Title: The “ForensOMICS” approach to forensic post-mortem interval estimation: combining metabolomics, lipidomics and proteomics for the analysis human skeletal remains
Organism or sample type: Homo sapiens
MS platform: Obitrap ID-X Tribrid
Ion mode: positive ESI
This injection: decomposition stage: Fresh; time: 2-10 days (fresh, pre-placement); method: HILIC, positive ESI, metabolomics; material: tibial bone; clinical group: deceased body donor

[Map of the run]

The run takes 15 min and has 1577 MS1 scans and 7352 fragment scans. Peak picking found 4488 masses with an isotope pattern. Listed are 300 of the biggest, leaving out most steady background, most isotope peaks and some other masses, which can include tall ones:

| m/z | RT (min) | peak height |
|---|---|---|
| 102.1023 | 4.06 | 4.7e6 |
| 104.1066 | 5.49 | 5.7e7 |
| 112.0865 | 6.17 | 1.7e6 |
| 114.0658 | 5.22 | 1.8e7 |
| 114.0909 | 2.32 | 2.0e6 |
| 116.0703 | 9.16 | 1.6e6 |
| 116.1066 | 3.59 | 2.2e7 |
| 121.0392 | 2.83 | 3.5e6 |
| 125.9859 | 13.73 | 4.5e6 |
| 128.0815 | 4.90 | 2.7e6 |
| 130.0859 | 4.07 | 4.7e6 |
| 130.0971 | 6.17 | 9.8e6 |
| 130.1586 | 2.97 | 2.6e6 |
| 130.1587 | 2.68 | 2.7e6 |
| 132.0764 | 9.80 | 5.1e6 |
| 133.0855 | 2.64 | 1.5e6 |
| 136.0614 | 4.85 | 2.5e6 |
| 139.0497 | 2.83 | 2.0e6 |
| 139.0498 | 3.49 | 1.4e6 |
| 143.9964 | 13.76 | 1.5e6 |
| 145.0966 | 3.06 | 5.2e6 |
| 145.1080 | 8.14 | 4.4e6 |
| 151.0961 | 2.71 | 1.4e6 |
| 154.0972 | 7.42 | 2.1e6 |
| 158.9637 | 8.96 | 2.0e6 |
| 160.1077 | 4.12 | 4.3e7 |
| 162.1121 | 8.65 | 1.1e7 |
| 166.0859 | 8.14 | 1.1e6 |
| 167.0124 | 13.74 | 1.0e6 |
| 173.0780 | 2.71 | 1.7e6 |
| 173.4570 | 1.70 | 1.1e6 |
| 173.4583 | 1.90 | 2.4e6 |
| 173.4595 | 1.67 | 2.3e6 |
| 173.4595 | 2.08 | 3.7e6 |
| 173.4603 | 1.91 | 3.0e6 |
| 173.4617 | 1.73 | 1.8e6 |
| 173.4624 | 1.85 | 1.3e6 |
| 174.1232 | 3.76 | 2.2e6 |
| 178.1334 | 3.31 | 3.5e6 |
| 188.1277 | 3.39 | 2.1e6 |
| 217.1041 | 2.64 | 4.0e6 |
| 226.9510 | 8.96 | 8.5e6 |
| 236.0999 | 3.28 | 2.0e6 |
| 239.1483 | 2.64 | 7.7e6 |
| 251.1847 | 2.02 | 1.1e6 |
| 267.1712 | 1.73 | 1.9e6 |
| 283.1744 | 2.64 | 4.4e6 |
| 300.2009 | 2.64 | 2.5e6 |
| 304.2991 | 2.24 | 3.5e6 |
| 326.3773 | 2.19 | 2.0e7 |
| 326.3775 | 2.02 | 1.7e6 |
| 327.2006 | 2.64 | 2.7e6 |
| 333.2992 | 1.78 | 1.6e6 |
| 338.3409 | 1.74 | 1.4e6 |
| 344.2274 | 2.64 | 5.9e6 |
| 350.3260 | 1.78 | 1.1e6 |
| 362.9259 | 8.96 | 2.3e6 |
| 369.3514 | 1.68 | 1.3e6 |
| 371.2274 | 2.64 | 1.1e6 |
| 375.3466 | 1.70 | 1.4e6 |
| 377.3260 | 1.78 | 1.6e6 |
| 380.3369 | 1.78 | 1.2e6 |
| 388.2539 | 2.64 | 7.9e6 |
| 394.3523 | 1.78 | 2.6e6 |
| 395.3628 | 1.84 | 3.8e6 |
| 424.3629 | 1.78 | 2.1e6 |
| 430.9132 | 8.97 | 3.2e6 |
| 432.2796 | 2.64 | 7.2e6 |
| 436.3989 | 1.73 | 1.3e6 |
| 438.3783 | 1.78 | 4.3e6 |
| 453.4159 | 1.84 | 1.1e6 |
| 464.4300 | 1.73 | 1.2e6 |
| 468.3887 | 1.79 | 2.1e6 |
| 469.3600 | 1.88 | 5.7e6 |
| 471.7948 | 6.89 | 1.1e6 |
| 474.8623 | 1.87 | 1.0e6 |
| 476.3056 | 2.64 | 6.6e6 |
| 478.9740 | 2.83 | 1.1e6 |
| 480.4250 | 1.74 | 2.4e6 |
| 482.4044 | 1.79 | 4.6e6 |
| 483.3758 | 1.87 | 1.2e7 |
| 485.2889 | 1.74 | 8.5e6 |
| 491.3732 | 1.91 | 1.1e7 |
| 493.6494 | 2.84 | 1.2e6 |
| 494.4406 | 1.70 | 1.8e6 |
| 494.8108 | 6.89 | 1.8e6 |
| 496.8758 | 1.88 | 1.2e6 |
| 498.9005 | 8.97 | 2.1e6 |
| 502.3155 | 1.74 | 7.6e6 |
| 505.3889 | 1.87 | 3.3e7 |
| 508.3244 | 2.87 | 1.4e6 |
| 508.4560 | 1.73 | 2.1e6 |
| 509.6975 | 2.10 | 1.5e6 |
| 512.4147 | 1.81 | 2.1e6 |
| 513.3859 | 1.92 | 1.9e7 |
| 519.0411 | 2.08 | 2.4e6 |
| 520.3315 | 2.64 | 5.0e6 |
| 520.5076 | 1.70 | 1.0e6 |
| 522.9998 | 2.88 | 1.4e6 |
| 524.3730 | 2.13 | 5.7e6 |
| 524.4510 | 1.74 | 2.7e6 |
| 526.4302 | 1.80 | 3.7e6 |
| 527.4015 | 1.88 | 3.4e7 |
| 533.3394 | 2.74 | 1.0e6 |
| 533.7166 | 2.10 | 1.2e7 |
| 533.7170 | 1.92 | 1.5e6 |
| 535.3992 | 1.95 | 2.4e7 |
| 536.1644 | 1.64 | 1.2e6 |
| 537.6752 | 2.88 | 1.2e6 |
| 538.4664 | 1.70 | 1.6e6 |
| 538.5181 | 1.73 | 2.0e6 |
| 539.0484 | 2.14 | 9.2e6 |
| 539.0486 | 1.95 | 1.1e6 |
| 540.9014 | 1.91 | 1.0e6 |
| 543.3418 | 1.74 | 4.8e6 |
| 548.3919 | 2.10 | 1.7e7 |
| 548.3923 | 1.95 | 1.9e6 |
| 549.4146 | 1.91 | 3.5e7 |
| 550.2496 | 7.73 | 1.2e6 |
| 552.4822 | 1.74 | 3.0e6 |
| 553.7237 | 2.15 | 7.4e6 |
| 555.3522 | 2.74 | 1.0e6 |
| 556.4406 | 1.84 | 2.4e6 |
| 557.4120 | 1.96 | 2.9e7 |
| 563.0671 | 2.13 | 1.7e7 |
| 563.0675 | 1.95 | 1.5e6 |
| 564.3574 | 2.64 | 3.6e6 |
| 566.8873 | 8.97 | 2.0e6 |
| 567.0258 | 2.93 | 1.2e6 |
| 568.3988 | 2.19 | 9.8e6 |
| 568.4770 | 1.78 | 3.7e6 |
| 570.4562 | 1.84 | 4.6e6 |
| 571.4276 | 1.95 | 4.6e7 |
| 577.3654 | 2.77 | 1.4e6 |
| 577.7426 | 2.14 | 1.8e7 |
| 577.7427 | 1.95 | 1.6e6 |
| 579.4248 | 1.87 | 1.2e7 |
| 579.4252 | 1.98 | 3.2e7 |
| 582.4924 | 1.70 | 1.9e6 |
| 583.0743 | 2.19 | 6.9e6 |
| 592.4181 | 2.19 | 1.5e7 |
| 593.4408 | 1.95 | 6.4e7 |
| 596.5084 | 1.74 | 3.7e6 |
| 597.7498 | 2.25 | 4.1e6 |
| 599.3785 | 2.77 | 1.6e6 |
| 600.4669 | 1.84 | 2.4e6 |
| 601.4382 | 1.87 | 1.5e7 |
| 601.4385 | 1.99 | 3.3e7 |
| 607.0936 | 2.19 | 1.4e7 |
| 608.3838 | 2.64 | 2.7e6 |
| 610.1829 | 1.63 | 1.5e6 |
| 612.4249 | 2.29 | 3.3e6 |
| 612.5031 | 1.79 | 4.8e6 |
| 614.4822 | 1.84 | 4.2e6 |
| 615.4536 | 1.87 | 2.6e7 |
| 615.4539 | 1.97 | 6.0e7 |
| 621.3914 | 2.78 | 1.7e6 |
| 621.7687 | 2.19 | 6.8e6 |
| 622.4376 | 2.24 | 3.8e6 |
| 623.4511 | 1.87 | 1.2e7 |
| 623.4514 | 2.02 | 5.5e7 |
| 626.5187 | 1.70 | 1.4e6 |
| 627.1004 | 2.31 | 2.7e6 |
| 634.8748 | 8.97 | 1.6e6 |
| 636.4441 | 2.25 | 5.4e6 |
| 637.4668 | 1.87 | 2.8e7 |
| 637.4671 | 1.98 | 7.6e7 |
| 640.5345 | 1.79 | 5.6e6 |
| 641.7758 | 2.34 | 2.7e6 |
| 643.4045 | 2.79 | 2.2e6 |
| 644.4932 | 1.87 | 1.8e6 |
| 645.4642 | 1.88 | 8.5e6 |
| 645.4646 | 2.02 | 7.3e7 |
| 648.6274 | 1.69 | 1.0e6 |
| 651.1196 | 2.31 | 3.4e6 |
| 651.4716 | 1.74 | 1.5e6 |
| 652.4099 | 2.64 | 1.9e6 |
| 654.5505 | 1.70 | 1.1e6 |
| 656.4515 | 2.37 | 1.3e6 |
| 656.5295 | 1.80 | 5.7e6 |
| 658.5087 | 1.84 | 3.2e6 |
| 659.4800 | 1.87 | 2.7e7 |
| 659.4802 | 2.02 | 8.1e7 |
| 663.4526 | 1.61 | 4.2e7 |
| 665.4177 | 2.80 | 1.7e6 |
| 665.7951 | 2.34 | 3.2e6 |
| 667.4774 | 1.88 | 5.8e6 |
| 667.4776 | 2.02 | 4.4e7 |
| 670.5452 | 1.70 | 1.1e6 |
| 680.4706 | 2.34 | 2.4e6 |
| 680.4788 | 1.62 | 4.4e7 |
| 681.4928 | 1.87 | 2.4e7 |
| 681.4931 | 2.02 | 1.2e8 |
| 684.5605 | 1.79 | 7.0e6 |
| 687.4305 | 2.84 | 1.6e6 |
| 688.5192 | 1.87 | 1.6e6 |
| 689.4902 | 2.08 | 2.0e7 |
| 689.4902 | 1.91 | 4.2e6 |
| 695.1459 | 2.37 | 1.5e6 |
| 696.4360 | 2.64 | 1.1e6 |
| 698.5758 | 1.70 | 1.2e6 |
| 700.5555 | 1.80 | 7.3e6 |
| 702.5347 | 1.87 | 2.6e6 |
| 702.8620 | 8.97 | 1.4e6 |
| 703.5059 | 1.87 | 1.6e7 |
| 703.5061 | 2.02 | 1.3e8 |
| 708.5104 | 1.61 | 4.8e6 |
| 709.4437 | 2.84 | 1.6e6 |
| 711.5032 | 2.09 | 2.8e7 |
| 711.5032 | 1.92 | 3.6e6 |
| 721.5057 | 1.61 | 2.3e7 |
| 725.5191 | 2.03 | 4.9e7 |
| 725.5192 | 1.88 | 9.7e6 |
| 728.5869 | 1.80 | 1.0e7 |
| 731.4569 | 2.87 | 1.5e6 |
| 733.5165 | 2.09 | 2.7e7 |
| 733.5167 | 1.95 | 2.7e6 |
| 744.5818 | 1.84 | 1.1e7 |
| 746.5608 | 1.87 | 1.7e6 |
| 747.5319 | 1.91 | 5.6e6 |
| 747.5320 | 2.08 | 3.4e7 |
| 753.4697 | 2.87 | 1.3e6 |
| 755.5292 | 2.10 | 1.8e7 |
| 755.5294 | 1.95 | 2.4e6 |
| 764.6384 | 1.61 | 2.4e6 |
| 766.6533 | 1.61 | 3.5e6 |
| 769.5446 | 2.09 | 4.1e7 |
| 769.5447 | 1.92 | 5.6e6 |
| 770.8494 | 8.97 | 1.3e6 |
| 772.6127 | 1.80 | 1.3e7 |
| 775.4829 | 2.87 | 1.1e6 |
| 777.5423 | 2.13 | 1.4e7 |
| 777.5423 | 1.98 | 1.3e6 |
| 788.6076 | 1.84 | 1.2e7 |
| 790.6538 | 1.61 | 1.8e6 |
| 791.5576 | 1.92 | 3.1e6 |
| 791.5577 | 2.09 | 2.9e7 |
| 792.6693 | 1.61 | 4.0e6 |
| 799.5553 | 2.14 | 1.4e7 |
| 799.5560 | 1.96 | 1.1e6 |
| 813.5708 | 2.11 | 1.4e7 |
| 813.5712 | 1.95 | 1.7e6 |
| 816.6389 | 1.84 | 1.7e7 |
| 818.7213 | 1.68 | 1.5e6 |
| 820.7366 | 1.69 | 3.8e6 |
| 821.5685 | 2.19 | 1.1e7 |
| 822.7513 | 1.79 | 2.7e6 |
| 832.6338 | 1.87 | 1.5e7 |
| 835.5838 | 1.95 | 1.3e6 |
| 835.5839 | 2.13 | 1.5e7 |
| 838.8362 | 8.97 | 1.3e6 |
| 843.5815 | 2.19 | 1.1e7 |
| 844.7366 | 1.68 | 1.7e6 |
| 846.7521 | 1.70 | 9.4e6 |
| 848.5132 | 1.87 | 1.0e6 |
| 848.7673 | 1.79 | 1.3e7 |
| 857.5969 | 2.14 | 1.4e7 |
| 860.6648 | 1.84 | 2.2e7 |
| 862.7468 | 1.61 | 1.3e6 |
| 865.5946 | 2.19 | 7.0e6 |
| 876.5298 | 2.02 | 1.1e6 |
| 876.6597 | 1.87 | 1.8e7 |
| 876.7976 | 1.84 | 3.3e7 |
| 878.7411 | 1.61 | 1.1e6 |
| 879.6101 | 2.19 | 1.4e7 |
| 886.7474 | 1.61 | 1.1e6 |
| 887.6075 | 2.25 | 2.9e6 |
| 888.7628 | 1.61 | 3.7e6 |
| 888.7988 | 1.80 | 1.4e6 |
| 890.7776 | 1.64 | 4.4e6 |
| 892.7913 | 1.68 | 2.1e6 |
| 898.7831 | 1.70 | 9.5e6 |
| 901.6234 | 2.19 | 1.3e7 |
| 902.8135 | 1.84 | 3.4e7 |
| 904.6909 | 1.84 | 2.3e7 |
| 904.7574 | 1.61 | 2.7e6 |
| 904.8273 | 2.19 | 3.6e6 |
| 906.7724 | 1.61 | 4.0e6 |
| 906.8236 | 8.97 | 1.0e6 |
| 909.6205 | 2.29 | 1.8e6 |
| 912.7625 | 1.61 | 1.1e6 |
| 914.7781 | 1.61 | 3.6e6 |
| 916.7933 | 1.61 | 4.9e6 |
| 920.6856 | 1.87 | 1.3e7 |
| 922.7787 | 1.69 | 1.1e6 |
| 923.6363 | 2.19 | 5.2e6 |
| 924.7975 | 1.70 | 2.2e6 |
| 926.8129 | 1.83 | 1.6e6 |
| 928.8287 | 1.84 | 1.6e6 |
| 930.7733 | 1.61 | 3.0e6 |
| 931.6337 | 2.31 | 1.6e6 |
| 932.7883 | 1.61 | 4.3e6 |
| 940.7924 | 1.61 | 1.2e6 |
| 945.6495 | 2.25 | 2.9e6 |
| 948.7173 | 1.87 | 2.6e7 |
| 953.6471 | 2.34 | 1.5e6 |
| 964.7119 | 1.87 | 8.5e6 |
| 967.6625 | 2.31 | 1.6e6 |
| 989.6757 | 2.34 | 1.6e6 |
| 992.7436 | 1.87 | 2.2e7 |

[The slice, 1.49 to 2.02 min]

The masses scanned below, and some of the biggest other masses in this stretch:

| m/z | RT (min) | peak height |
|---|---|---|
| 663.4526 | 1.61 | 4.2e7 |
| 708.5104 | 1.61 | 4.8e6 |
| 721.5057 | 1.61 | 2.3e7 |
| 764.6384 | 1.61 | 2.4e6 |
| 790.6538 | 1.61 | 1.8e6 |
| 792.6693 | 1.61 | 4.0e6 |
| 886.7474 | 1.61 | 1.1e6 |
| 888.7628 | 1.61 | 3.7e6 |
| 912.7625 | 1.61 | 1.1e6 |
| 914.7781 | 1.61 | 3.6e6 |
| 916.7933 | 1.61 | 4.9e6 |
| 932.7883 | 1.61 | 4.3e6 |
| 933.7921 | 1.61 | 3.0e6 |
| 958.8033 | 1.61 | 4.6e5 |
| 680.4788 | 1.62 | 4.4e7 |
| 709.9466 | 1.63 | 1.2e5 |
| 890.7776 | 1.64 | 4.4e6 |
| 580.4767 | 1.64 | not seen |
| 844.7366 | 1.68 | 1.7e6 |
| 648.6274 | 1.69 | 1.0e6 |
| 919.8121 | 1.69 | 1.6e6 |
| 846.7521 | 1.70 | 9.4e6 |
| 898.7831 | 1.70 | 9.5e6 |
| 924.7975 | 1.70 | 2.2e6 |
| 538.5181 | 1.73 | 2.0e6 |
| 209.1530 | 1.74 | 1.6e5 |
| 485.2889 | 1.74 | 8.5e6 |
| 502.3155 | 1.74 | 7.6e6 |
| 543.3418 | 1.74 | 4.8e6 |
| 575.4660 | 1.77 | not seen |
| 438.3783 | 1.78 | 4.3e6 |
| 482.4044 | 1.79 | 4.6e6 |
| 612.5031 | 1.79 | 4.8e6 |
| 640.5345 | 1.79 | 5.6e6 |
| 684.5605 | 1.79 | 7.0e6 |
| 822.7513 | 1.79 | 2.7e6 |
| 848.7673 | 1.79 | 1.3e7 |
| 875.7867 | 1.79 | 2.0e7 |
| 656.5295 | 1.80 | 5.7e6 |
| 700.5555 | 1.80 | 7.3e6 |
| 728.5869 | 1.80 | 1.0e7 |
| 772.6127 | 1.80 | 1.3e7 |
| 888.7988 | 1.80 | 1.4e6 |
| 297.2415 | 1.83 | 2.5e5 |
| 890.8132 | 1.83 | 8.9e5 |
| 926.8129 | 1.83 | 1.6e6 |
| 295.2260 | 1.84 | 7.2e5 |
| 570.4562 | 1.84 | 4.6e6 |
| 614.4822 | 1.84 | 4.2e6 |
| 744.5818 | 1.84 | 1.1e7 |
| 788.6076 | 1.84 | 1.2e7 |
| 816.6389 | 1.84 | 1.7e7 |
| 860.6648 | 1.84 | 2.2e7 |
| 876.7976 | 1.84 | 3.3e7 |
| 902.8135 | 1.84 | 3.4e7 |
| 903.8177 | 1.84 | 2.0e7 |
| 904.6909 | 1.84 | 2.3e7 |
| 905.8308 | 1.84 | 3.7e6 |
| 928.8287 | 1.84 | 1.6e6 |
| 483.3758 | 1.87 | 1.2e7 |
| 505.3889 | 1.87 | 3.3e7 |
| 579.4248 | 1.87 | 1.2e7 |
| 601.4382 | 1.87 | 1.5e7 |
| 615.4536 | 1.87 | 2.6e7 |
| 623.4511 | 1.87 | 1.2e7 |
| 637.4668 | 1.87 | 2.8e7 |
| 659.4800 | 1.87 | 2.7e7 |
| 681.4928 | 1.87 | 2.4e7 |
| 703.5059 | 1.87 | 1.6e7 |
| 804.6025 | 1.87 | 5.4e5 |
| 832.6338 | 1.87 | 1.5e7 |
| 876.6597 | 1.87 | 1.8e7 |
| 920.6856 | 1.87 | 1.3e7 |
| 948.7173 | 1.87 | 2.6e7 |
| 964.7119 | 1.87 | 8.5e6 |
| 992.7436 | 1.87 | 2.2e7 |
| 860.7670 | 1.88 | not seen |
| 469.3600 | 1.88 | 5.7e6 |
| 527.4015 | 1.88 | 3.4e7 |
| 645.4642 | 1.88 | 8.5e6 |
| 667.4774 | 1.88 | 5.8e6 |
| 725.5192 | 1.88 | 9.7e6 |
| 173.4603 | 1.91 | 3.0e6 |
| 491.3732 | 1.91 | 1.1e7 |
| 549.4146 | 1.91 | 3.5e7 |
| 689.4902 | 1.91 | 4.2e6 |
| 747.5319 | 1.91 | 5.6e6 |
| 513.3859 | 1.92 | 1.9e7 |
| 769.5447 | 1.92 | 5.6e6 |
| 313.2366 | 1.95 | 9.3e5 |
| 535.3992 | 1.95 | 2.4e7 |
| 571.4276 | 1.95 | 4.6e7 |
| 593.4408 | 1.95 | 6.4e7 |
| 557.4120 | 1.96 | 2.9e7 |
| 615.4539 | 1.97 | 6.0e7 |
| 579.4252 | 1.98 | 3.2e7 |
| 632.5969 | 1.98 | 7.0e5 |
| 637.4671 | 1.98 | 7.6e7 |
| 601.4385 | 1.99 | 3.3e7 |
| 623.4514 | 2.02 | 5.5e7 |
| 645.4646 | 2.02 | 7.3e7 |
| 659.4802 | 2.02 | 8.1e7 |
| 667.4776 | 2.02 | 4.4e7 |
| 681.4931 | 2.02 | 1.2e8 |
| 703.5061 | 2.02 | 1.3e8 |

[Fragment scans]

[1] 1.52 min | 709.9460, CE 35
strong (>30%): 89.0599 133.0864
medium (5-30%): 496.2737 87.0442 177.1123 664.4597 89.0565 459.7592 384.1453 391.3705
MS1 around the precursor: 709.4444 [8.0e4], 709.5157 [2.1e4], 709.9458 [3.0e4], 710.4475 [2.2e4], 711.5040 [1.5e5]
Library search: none. No formula scored well. The spectrum may be mixed.

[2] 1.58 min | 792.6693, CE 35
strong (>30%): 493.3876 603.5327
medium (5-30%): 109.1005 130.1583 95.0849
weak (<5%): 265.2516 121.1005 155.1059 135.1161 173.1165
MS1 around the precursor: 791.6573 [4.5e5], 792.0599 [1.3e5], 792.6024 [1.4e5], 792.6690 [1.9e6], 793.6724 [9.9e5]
The ion is C48H90NO7+. Class: Glycerolipids.
Annotated peaks: 95.0849 = C7H11+ | 109.1005 = C8H13+ | 493.3876 = C30H53O5+ | 603.5327 = C39H71O4+

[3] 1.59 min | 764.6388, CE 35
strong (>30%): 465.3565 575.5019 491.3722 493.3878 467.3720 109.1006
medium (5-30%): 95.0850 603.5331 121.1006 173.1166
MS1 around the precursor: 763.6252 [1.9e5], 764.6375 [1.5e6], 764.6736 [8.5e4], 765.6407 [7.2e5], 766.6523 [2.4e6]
C46H86NO7+; most likely C46H82O7 as [M+NH4]+. No structure assigned. Class: Glycerolipids.
Annotated peaks: 95.0850 = C7H11+ | 109.1006 = C8H13+ | 121.1006 = C9H13+ | 173.1166 = C9H17O3+ | 465.3565 = C28H49O5+ | 467.3720 = C28H51O5+ | 491.3722 = C30H51O5+ | 493.3878 = C30H53O5+ | 575.5019 = C37H67O4+ | 603.5331 = C39H71O4+

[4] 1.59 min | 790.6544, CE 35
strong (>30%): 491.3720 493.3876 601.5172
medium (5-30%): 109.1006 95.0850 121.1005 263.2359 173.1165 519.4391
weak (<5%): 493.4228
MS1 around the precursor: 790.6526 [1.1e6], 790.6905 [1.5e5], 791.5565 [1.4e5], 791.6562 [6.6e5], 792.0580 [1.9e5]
The ion is C48H88NO7+. Another ion of the same compound would help confirm this.
Annotated peaks: 95.0850 = C7H11+ | 109.1006 = C8H13+ | 121.1005 = C9H13+ | 173.1165 = C9H17O3+ | 263.2359 = C18H31O+ | 491.3720 = C30H51O5+ | 493.3876 = C30H53O5+ | 493.4228 = C31H57O4+ | 519.4391 = C33H59O4+ | 601.5172 = C39H69O4+

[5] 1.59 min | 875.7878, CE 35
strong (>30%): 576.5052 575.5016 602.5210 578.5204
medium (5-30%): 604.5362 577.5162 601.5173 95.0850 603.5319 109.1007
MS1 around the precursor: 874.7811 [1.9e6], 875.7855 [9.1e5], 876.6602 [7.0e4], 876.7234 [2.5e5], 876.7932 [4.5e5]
The ion is C55H104NO6+. The selected precursor is its M+1 isotope peak.

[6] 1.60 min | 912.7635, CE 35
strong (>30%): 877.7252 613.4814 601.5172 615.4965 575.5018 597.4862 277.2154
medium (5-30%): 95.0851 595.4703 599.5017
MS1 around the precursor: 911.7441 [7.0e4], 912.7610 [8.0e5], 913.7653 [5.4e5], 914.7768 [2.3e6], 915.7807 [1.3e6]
Best ion formula, uncertain: C55H103NNaO7+. Another ion of the same compound would help confirm this.
Annotated peaks: 95.0851 = C7H11+ | 277.2154 = C18H29O2+ | 575.5018 = C37H67O4+ | 599.5017 = C39H67O4+ | 601.5172 = C39H69O4+ | 615.4965 = C39H67O5+

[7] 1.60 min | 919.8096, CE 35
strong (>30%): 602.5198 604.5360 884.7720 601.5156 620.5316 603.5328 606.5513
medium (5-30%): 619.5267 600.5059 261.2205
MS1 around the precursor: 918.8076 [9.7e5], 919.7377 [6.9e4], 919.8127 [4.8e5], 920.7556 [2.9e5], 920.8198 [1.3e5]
Best ion formula, uncertain: C57H108NO7+. The selected precursor is its M+1 isotope peak.

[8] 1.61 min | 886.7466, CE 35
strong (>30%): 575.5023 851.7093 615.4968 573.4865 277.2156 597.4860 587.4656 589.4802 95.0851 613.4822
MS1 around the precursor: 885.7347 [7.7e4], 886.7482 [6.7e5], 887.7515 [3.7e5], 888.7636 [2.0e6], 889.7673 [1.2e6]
Best ion formula, uncertain: C53H101NNaO7+. Another ion of the same compound would help confirm this.
Annotated peaks: 95.0851 = C7H11+ | 277.2156 = C18H29O2+ | 573.4865 = C37H65O4+ | 575.5023 = C37H67O4+

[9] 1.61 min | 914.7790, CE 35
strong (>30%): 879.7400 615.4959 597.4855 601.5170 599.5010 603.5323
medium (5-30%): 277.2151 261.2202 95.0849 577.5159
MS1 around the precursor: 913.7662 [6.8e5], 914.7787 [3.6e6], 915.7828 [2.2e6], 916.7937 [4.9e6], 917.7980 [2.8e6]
C57H104NO7+; most likely C57H100O7 as [M+NH4]+. No structure assigned. Class: Glycerolipids.
Annotated peaks: 95.0849 = C7H11+ | 261.2202 = C18H29O+ | 277.2151 = C18H29O2+ | 577.5159 = C37H69O4+ | 597.4855 = C39H65O4+ | 599.5010 = C39H67O4+ | 601.5170 = C39H69O4+ | 603.5323 = C39H71O4+ | 615.4959 = C39H67O5+ | 879.7400 = C57H99O6+ (loss of H2O + NH3)

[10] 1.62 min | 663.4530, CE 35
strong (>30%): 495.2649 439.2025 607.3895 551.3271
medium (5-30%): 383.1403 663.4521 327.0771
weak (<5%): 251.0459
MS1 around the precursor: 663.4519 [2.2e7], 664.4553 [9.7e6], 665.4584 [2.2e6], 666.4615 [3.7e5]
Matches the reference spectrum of Tris(2,4-di-tert-butylphenyl)phosphate. Formula C42H63O4P, ion [M+H]+, structure CC(C)(C)c1ccc(OP(=O)(Oc2ccc(C(C)(C)C)cc2C(C)(C)C)Oc2ccc(C(C)(C)C)cc2C(C)(C)C)c(C(C)(C)C)c1. Class: Organic phosphoric acids and derivatives.
Annotated peaks: 383.1403 = C22H24O4P+ | 439.2025 = C26H32O4P+ | 495.2649 = C30H40O4P+ | 551.3271 = C34H48O4P+ | 607.3895 = C38H56O4P+ (loss of C4H8) | 663.4521 = precursor

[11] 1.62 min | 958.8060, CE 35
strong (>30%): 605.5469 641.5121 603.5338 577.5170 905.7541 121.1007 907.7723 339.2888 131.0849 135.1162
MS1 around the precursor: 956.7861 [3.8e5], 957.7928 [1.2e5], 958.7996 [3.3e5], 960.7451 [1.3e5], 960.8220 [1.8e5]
Best ion formula, uncertain: C59H108NO8+.
Annotated peaks: 121.1007 = C9H13+ | 131.0849 = C10H11+ | 135.1162 = C10H15+ | 339.2888 = C21H39O3+ | 577.5170 = C37H69O4+ | 603.5338 = C39H71O4+ | 605.5469 = C39H73O4+ | 641.5121 = C41H69O5+ | 905.7541 = C59H101O6+ (loss of 2 H2O + NH3)

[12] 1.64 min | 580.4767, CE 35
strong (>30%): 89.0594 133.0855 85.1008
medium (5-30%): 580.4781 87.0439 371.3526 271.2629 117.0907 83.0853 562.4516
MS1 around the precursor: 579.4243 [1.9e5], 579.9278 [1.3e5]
The ion is C31H66NO8+.
Annotated peaks: 83.0853 = C6H11+ | 85.1008 = C6H13+ | 87.0439 = C4H7O2+ | 117.0907 = C6H13O2+ | 271.2629 = C17H35O2+ | 580.4781 = precursor

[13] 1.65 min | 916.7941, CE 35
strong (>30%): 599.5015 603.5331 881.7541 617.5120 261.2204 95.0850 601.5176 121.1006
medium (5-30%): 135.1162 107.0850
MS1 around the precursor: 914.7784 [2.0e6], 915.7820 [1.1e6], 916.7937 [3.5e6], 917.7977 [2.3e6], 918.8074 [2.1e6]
C57H102O7, [M+NH4]+: TG 54:4;O or an isomer (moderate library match). (triacylglycerol).
Annotated peaks: 121.1006 = C9H13+ | 135.1162 = C10H15+ | 261.2204 = C18H29O+ | 599.5015 = C39H67O4+ | 601.5176 = C39H69O4+ | 603.5331 = C39H71O4+ | 617.5120 = C39H69O5+ | 881.7541 = C57H101O6+ (loss of H2O + NH3)

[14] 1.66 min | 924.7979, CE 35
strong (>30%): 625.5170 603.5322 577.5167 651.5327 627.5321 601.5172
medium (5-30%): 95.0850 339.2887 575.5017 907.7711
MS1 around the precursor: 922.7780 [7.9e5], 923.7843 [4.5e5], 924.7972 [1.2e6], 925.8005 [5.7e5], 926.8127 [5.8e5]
Lipid: TG 56:6 (C59H102O6, [M+NH4]+).
Annotated peaks: 95.0850 = C7H11+ | 339.2887 = C21H39O3+ | 575.5017 = C37H67O4+ | 577.5167 = C37H69O4+ | 601.5172 = C39H69O4+ | 603.5322 = C39H71O4+ | 625.5170 = C41H69O4+ | 627.5321 = C41H71O4+ | 651.5327 = C43H71O4+ | 907.7711 = C59H103O6+ (loss of NH3)

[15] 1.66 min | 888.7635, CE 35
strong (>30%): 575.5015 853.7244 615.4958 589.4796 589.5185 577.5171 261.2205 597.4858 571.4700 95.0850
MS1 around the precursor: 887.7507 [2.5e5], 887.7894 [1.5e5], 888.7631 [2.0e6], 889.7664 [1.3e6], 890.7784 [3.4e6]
C55H102NO7+; most likely C55H98O7 as [M+NH4]+. No structure assigned. Class: Glycerolipids.
Annotated peaks: 95.0850 = C7H11+ | 261.2205 = C18H29O+ | 571.4700 = C37H63O4+ | 575.5015 = C37H67O4+ | 577.5171 = C37H69O4+ | 589.4796 = C37H65O5+ | 589.5185 = C38H69O4+ | 615.4958 = C39H67O5+ | 853.7244 = C55H97O6+ (loss of H2O + NH3)

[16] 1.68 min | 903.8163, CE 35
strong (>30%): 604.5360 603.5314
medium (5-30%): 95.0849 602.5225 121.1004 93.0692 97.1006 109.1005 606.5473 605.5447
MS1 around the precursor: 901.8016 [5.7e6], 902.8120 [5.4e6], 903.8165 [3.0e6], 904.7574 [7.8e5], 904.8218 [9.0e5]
The ion is C57H108NO6+. The selected precursor is its M+1 isotope peak.

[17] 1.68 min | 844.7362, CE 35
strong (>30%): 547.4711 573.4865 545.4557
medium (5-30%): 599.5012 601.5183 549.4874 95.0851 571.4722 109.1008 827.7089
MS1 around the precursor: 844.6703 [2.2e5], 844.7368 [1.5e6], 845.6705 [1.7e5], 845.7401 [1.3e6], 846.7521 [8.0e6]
C53H98NO6+; most likely C53H94O6 as [M+NH4]+. No structure assigned. Class: Glycerolipids.
Annotated peaks: 95.0851 = C7H11+ | 109.1008 = C8H13+ | 545.4557 = C35H61O4+ | 547.4711 = C35H63O4+ | 549.4874 = C35H65O4+ | 573.4865 = C37H65O4+ | 599.5012 = C39H67O4+ | 601.5183 = C39H69O4+ | 827.7089 = C53H95O6+ (loss of NH3)

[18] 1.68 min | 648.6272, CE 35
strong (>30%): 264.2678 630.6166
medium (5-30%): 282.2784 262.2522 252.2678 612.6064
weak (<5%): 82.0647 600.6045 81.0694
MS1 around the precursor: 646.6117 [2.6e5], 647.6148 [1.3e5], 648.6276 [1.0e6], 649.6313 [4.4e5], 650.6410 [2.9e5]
Cer 18:1;O2/24:1, C42H81NO3, [M+H]+; ceramide by its class-specific fragments.
Annotated peaks: 252.2678 = C17H34N+ | 262.2522 = C18H32N+ | 264.2678 = C18H34N+ | 282.2784 = C18H36NO+ | 612.6064 = C42H78NO+ (loss of 2 H2O) | 630.6166 = C42H80NO2+ (loss of H2O)

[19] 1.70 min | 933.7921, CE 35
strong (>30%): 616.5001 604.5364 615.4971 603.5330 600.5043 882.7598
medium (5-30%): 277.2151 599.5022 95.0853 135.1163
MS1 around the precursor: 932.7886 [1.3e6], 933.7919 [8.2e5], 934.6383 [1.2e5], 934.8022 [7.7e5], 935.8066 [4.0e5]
The ion is C57H106NO8+. The selected precursor is its M+1 isotope peak.

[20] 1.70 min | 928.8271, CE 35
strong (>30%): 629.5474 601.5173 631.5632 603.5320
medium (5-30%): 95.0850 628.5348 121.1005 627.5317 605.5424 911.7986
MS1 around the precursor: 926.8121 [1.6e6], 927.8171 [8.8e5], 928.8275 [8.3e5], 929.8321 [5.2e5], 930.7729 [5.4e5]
[M+NH4]+ of TG 56:4, C59H106O6 (rule-based lipid annotation).
Annotated peaks: 95.0850 = C7H11+ | 121.1005 = C9H13+ | 601.5173 = C39H69O4+ | 603.5320 = C39H71O4+ | 627.5317 = C41H71O4+ | 629.5474 = C41H73O4+ | 631.5632 = C41H75O4+ | 911.7986 = C59H107O6+ (loss of NH3)

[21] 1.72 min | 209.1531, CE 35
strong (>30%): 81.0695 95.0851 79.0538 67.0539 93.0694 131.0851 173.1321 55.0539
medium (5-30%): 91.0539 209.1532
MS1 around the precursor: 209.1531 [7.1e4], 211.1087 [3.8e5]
The ion is C13H21O2+.
Annotated peaks: 55.0539 = C4H7+ | 67.0539 = C5H7+ | 79.0538 = C6H7+ | 81.0695 = C6H9+ | 91.0539 = C7H7+ | 93.0694 = C7H9+ | 95.0851 = C7H11+ | 131.0851 = C10H11+ | 173.1321 = C13H17+ (loss of 2 H2O) | 209.1532 = precursor

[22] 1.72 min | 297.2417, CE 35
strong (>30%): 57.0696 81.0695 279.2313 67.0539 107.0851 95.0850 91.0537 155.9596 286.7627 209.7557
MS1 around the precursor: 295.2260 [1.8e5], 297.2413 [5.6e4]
The ion is C18H33O3+.
Annotated peaks: 57.0696 = C4H9+ | 67.0539 = C5H7+ | 81.0695 = C6H9+ | 91.0537 = C7H7+ | 95.0850 = C7H11+ | 107.0851 = C8H11+ | 279.2313 = C18H31O2+ (loss of H2O)

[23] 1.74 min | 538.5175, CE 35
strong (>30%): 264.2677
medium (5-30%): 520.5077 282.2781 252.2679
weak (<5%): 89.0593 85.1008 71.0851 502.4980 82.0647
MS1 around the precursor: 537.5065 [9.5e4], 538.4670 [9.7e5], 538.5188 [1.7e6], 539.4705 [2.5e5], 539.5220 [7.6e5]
Cer 18:1;O2/16:0, C34H67NO3, [M+H]+; ceramide by its class-specific fragments.
Annotated peaks: 252.2679 = C17H34N+ | 264.2677 = C18H34N+ | 282.2781 = C18H36NO+ | 520.5077 = C34H66NO2+ (loss of H2O)

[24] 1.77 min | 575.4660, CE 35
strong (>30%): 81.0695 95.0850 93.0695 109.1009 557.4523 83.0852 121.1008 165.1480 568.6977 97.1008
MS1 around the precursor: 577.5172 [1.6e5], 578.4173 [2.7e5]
The ion is C36H63O5+.
Annotated peaks: 81.0695 = C6H9+ | 83.0852 = C6H11+ | 93.0695 = C7H9+ | 95.0850 = C7H11+ | 97.1008 = C7H13+ | 109.1009 = C8H13+ | 121.1008 = C9H13+ | 557.4523 = C36H61O4+ (loss of H2O)

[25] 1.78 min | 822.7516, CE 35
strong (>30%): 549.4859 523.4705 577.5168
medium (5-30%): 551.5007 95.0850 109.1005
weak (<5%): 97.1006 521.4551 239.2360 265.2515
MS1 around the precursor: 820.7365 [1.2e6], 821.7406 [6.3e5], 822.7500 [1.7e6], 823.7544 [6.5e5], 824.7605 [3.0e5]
Level 3: TG 48:1 | C51H96O6 | [M+NH4]+. Only the total of carbons and double bonds is known.
Annotated peaks: 95.0850 = C7H11+ | 97.1006 = C7H13+ | 109.1005 = C8H13+ | 521.4551 = C33H61O4+ | 523.4705 = C33H63O4+ | 549.4859 = C35H65O4+ | 551.5007 = C35H67O4+ | 577.5168 = C37H69O4+

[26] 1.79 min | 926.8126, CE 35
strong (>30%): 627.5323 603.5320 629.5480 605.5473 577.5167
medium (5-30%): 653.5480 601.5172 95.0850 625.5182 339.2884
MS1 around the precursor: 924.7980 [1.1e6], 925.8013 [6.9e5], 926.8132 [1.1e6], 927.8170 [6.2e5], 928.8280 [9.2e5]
Best ion formula, uncertain: C59H108NO6+.
Annotated peaks: 95.0850 = C7H11+ | 339.2884 = C21H39O3+ | 577.5167 = C37H69O4+ | 601.5172 = C39H69O4+ | 603.5320 = C39H71O4+ | 605.5473 = C39H73O4+ | 625.5182 = C41H69O4+ | 627.5323 = C41H71O4+ | 629.5480 = C41H73O4+ | 653.5480 = C43H73O4+

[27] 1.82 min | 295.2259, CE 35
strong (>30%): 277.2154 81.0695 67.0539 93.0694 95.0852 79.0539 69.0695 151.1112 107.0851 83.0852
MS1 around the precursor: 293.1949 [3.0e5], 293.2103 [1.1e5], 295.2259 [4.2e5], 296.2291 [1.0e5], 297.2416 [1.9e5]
The ion is C18H31O3+.
Annotated peaks: 67.0539 = C5H7+ | 69.0695 = C5H9+ | 79.0539 = C6H7+ | 81.0695 = C6H9+ | 83.0852 = C6H11+ | 93.0694 = C7H9+ | 95.0852 = C7H11+ | 107.0851 = C8H11+ | 151.1112 = C10H15O+ | 277.2154 = C18H29O2+ (loss of H2O)

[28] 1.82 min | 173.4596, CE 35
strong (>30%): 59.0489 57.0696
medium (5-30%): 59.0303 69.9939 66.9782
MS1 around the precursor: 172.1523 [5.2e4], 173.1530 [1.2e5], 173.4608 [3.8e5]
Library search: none. No formula scored well.

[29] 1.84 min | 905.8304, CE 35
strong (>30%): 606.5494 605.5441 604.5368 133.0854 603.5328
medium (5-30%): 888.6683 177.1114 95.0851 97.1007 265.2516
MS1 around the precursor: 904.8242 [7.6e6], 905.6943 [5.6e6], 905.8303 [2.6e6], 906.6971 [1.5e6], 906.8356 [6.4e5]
Best ion formula, uncertain: C57H110NO6+. The selected precursor is its M+1 isotope peak. The spectrum may be mixed.

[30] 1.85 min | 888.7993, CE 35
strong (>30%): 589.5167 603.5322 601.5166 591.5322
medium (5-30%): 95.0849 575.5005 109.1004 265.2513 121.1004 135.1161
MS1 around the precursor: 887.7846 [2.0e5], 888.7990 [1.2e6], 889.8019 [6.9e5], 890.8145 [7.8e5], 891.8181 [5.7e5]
Level 3: TG 53:3 | C56H102O6 | [M+NH4]+.
Annotated peaks: 95.0849 = C7H11+ | 109.1004 = C8H13+ | 121.1004 = C9H13+ | 135.1161 = C10H15+ | 265.2513 = C18H33O+ | 575.5005 = C37H67O4+ | 589.5167 = C38H69O4+ | 591.5322 = C38H71O4+ | 601.5166 = C39H69O4+ | 603.5322 = C39H71O4+

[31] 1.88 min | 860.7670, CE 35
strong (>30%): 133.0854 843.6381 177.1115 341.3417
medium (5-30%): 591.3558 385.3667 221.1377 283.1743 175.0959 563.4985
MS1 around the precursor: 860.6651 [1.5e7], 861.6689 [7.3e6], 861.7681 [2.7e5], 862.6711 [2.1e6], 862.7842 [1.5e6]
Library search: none. No formula scored well.

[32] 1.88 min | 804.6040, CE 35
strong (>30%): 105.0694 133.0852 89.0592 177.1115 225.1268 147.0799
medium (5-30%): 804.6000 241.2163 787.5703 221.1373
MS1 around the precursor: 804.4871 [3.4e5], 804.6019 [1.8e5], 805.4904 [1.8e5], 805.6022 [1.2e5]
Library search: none. No formula scored well. The spectrum may be mixed.

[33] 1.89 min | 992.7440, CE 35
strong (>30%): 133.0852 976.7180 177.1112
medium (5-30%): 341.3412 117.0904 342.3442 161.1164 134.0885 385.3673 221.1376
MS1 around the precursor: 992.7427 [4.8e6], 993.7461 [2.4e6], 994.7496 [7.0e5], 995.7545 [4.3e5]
Tentatively CCCCCCCCCCCCCCCCCCOCCOCCOCCOCCOCCOCCOCCOCCOCCOCCOCCOCCOCCOCCOCCOCCO or a related isomer (C50H102O17, [M+NH4]+). Class: Organooxygen compounds.
Ranked candidates for C50H102O17 [M+NH4]+: CCCCCCCCCCCCCCCCCCOCCOCCOCCOCCOCCOCCOCCOCCOCCOCCOCCOCCOCCOCCOCCOCCO 0.25 | CC(C)CCCCCCCCCCCCCCCOCCOCCOCCOCCOCCOCCOCCOCCOCCOCCOCCOCCOCCOCCOCCOCCO 0.05 | CCCCCCCCCCCCCCCCCCCOCC(CO)OCCOCCOCCOCCOCCOCCOCCOCCOCCOCCOCCOCCOCCOCCO (in silico) 0.03 | none of these 0.67
Annotated peaks: 117.0904 = C6H13O2+ | 133.0852 = C6H13O3+ | 161.1164 = C8H17O3+ | 177.1112 = C8H17O4+ | 221.1376 = C10H21O5+ | 341.3412 = C22H45O2+ | 385.3673 = C24H49O3+

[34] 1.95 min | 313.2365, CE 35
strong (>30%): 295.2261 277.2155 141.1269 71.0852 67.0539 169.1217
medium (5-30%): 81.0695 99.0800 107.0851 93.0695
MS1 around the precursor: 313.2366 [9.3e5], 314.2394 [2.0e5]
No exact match. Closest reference: FA 18:2;O3 ([M+H-H2O]+ 311.2217), shifted by +2.0157 (+H2). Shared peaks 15, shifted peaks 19. That gives C18H33O4+. The link is tentative.
Annotated peaks: 67.0539 = C5H7+ | 71.0852 = C5H11+ | 81.0695 = C6H9+ | 93.0695 = C7H9+ | 99.0800 = C6H11O+ | 107.0851 = C8H11+ | 277.2155 = C18H29O2+ (loss of 2 H2O) | 295.2261 = C18H31O3+ (loss of H2O)

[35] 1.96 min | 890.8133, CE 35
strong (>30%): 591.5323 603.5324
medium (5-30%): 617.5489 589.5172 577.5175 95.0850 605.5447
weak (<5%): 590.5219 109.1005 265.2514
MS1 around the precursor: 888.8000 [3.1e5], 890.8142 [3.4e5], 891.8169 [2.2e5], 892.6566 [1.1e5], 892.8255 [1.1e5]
triacylglycerol; TG 53:2; C56H104O6; [M+NH4]+. Sum composition; the individual chains are not resolved.
Annotated peaks: 95.0850 = C7H11+ | 109.1005 = C8H13+ | 265.2514 = C18H33O+ | 577.5175 = C37H69O4+ | 589.5172 = C38H69O4+ | 591.5323 = C38H71O4+ | 603.5324 = C39H71O4+ | 617.5489 = C40H73O4+

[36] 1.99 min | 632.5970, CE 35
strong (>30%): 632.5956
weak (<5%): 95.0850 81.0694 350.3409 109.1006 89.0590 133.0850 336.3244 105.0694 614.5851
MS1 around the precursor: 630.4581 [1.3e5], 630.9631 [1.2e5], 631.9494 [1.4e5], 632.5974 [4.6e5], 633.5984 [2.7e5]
The ion is C41H78NO3+.
Annotated peaks: 81.0694 = C6H9+ | 95.0850 = C7H11+ | 105.0694 = C8H9+ | 109.1006 = C8H13+ | 336.3244 = C22H42NO+ | 350.3409 = C23H44NO+ | 614.5851 = C41H76NO2+ (loss of H2O) | 632.5956 = precursor

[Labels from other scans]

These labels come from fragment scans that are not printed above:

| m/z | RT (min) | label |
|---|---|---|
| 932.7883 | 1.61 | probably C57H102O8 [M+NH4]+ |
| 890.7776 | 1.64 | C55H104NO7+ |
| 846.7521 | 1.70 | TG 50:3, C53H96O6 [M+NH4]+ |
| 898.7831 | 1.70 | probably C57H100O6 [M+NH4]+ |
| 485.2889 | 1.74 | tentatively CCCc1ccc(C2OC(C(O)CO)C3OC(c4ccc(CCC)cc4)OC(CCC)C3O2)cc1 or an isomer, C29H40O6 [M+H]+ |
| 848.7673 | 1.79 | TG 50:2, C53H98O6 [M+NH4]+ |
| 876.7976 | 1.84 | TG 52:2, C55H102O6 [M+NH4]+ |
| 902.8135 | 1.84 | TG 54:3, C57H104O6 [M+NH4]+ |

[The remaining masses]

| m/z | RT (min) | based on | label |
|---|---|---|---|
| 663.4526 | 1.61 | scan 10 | putatively Tris(2,4-di-tert-butylphenyl)phosphate, C42H63O4P [M+H]+, usually a lab contaminant |
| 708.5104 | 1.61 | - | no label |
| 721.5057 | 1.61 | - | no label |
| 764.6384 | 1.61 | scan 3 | probably C46H82O7 [M+NH4]+ |
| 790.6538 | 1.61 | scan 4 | probably C48H88NO7+ |
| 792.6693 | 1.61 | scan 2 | C48H90NO7+ |
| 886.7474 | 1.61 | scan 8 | tentatively C53H101NNaO7+ |
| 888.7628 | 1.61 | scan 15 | probably C55H98O7 [M+NH4]+ |
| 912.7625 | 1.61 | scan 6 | tentatively C55H103NNaO7+ |
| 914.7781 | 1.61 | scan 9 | probably C57H100O7 [M+NH4]+ |
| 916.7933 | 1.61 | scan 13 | tentatively TG 54:4;O or an isomer, C57H102O7 [M+NH4]+ |
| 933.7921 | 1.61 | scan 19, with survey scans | probably an isotope peak of 932.7883 |
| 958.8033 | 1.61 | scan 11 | tentatively C59H108NO8+ |
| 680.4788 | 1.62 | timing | probably [M+NH4]+ of the molecule that gives 663.4526 (putatively Tris(2,4-di-tert-butylphenyl)phosphate), usually a lab contaminant |
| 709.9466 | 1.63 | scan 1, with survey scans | probably an isotope peak of 709.4440 |
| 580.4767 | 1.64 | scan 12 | C31H66NO8+ (not in the survey scan, so doubtful) |
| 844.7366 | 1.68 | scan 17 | probably C53H94O6 [M+NH4]+ |
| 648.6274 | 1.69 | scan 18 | Cer 18:1;O2/24:1, C42H81NO3 [M+H]+ |
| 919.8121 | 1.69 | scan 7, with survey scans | probably an isotope peak of 918.8074 |
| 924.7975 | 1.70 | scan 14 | TG 56:6, C59H102O6 [M+NH4]+ |
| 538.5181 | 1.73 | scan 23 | Cer 18:1;O2/16:0, C34H67NO3 [M+H]+ |
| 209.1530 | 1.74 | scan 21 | C13H21O2+ |
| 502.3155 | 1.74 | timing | probably [M+NH4]+ of the molecule that gives 485.2889 (C29H40O6) |
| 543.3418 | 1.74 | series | probably a PEG-type polymer or detergent, one of a series with steps of C2H4O |
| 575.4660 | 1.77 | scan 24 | C36H63O5+ (not in the survey scan, so doubtful) |
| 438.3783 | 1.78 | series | probably a PEG-type polymer or detergent, one of a series with steps of C2H4O |
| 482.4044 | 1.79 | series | probably a PEG-type polymer or detergent, one of a series with steps of C2H4O |
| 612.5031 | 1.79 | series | probably a PEG-type polymer or detergent, one of a series with steps of C2H4O |
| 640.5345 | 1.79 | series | probably a PEG-type polymer or detergent, one of a series with steps of C2H4O |
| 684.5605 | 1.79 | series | probably a PEG-type polymer or detergent, one of a series with steps of C2H4O |
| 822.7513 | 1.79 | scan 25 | TG 48:1, C51H96O6 [M+NH4]+ |
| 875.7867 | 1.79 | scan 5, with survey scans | probably an isotope peak of 874.7831 |
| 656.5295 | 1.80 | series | probably a PEG-type polymer or detergent, one of a series with steps of C2H4O |
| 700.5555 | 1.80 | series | probably a PEG-type polymer or detergent, one of a series with steps of C2H4O |
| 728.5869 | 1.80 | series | probably a PEG-type polymer or detergent, one of a series with steps of C2H4O |
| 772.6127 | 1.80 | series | probably a PEG-type polymer or detergent, one of a series with steps of C2H4O |
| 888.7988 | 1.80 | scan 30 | TG 53:3, C56H102O6 [M+NH4]+ |
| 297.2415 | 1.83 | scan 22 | C18H33O3+ |
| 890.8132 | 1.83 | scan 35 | TG 53:2, C56H104O6 [M+NH4]+ |
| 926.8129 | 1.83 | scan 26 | tentatively C59H108NO6+ |
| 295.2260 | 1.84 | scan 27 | C18H31O3+ |
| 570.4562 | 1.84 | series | probably a PEG-type polymer or detergent, one of a series with steps of C2H4O |
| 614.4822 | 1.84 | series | probably a PEG-type polymer or detergent, one of a series with steps of C2H4O |
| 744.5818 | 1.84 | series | probably a PEG-type polymer or detergent, one of a series with steps of C2H4O |
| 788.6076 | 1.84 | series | probably a PEG-type polymer or detergent, one of a series with steps of C2H4O |
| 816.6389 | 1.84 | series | probably a PEG-type polymer or detergent, one of a series with steps of C2H4O |
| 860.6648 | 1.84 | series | probably a PEG-type polymer or detergent, one of a series with steps of C2H4O |
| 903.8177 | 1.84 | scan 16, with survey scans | probably an isotope peak of 902.8135 |
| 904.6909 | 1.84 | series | probably a PEG-type polymer or detergent, one of a series with steps of C2H4O |
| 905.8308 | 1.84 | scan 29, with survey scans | probably an isotope peak of 902.8135 |
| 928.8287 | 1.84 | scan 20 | TG 56:4, C59H106O6 [M+NH4]+ |
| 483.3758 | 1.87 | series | probably a PEG-type polymer or detergent, one of a series with steps of C2H4O |
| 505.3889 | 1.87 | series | probably a PEG-type polymer or detergent, one of a series with steps of C2H4O |
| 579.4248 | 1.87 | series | probably a PEG-type polymer or detergent, one of a series with steps of C2H4O |
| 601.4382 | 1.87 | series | probably a PEG-type polymer or detergent, one of a series with steps of C2H4O |
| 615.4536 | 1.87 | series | probably a PEG-type polymer or detergent, one of a series with steps of C2H4O |
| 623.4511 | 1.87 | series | probably a PEG-type polymer or detergent, one of a series with steps of C2H4O |
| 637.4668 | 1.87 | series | probably a PEG-type polymer or detergent, one of a series with steps of C2H4O |
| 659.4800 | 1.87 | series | probably a PEG-type polymer or detergent, one of a series with steps of C2H4O |
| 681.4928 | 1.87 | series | probably a PEG-type polymer or detergent, one of a series with steps of C2H4O |
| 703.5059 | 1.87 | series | probably a PEG-type polymer or detergent, one of a series with steps of C2H4O |
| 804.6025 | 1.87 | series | probably a PEG-type polymer or detergent, one of a series with steps of C2H4O |
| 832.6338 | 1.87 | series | probably a PEG-type polymer or detergent, one of a series with steps of C2H4O |
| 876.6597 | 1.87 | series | probably a PEG-type polymer or detergent, one of a series with steps of C2H4O |
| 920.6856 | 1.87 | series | probably a PEG-type polymer or detergent, one of a series with steps of C2H4O |
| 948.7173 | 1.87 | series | probably a PEG-type polymer or detergent, one of a series with steps of C2H4O |
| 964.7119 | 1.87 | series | probably a PEG-type polymer or detergent, one of a series with steps of C2H4O |
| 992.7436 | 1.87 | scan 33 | tentatively CCCCCCCCCCCCCCCCCCOCCOCCOCCOCCOCCOCCOCCOCCOCCOCCOCCOCCOCCOCCOCCOCCO or an isomer, C50H102O17 [M+NH4]+, usually a lab contaminant |
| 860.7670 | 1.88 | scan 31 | no label |
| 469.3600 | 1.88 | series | probably a PEG-type polymer or detergent, one of a series with steps of C2H4O |
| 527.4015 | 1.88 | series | probably a PEG-type polymer or detergent, one of a series with steps of C2H4O |
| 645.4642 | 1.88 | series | probably a PEG-type polymer or detergent, one of a series with steps of C2H4O |
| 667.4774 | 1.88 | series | probably a PEG-type polymer or detergent, one of a series with steps of C2H4O |
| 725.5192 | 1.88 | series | probably a PEG-type polymer or detergent, one of a series with steps of C2H4O |
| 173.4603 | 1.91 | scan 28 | no label |
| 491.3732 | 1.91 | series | probably a PEG-type polymer or detergent, one of a series with steps of C2H4O |
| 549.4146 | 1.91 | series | probably a PEG-type polymer or detergent, one of a series with steps of C2H4O |
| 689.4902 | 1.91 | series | probably a PEG-type polymer or detergent, one of a series with steps of C2H4O |
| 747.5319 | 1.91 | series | probably a PEG-type polymer or detergent, one of a series with steps of C2H4O |
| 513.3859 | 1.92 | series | probably a PEG-type polymer or detergent, one of a series with steps of C2H4O |
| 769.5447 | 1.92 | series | probably a PEG-type polymer or detergent, one of a series with steps of C2H4O |
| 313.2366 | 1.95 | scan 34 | C18H33O4+ |
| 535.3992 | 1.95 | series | probably a PEG-type polymer or detergent, one of a series with steps of C2H4O |
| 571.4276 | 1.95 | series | probably a PEG-type polymer or detergent, one of a series with steps of C2H4O |
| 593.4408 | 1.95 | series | probably a PEG-type polymer or detergent, one of a series with steps of C2H4O |
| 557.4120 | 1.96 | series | probably a PEG-type polymer or detergent, one of a series with steps of C2H4O |
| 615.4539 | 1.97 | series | probably a PEG-type polymer or detergent, one of a series with steps of C2H4O |
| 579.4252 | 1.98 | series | probably a PEG-type polymer or detergent, one of a series with steps of C2H4O |
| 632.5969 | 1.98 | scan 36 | C41H78NO3+ |
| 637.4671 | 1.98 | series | probably a PEG-type polymer or detergent, one of a series with steps of C2H4O |
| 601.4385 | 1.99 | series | probably a PEG-type polymer or detergent, one of a series with steps of C2H4O |
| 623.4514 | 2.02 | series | probably a PEG-type polymer or detergent, one of a series with steps of C2H4O |
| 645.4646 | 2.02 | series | probably a PEG-type polymer or detergent, one of a series with steps of C2H4O |
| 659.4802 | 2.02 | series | probably a PEG-type polymer or detergent, one of a series with steps of C2H4O |
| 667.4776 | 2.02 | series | probably a PEG-type polymer or detergent, one of a series with steps of C2H4O |
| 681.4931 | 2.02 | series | probably a PEG-type polymer or detergent, one of a series with steps of C2H4O |
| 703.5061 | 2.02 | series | probably a PEG-type polymer or detergent, one of a series with steps of C2H4O |

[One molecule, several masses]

- At 1.61 min, 2 masses probably come from one molecule, putatively Tris(2,4-di-tert-butylphenyl)phosphate (C42H63O4P), usually a lab contaminant: 663.4526 [M+H]+ and 680.4788 [M+NH4]+.
- At 1.74 min, 2 masses probably come from one molecule, tentatively CCCc1ccc(C2OC(C(O)CO)C3OC(c4ccc(CCC)cc4)OC(CCC)C3O2)cc1 or an isomer (C29H40O6): 485.2889 [M+H]+ and 502.3155 [M+NH4]+.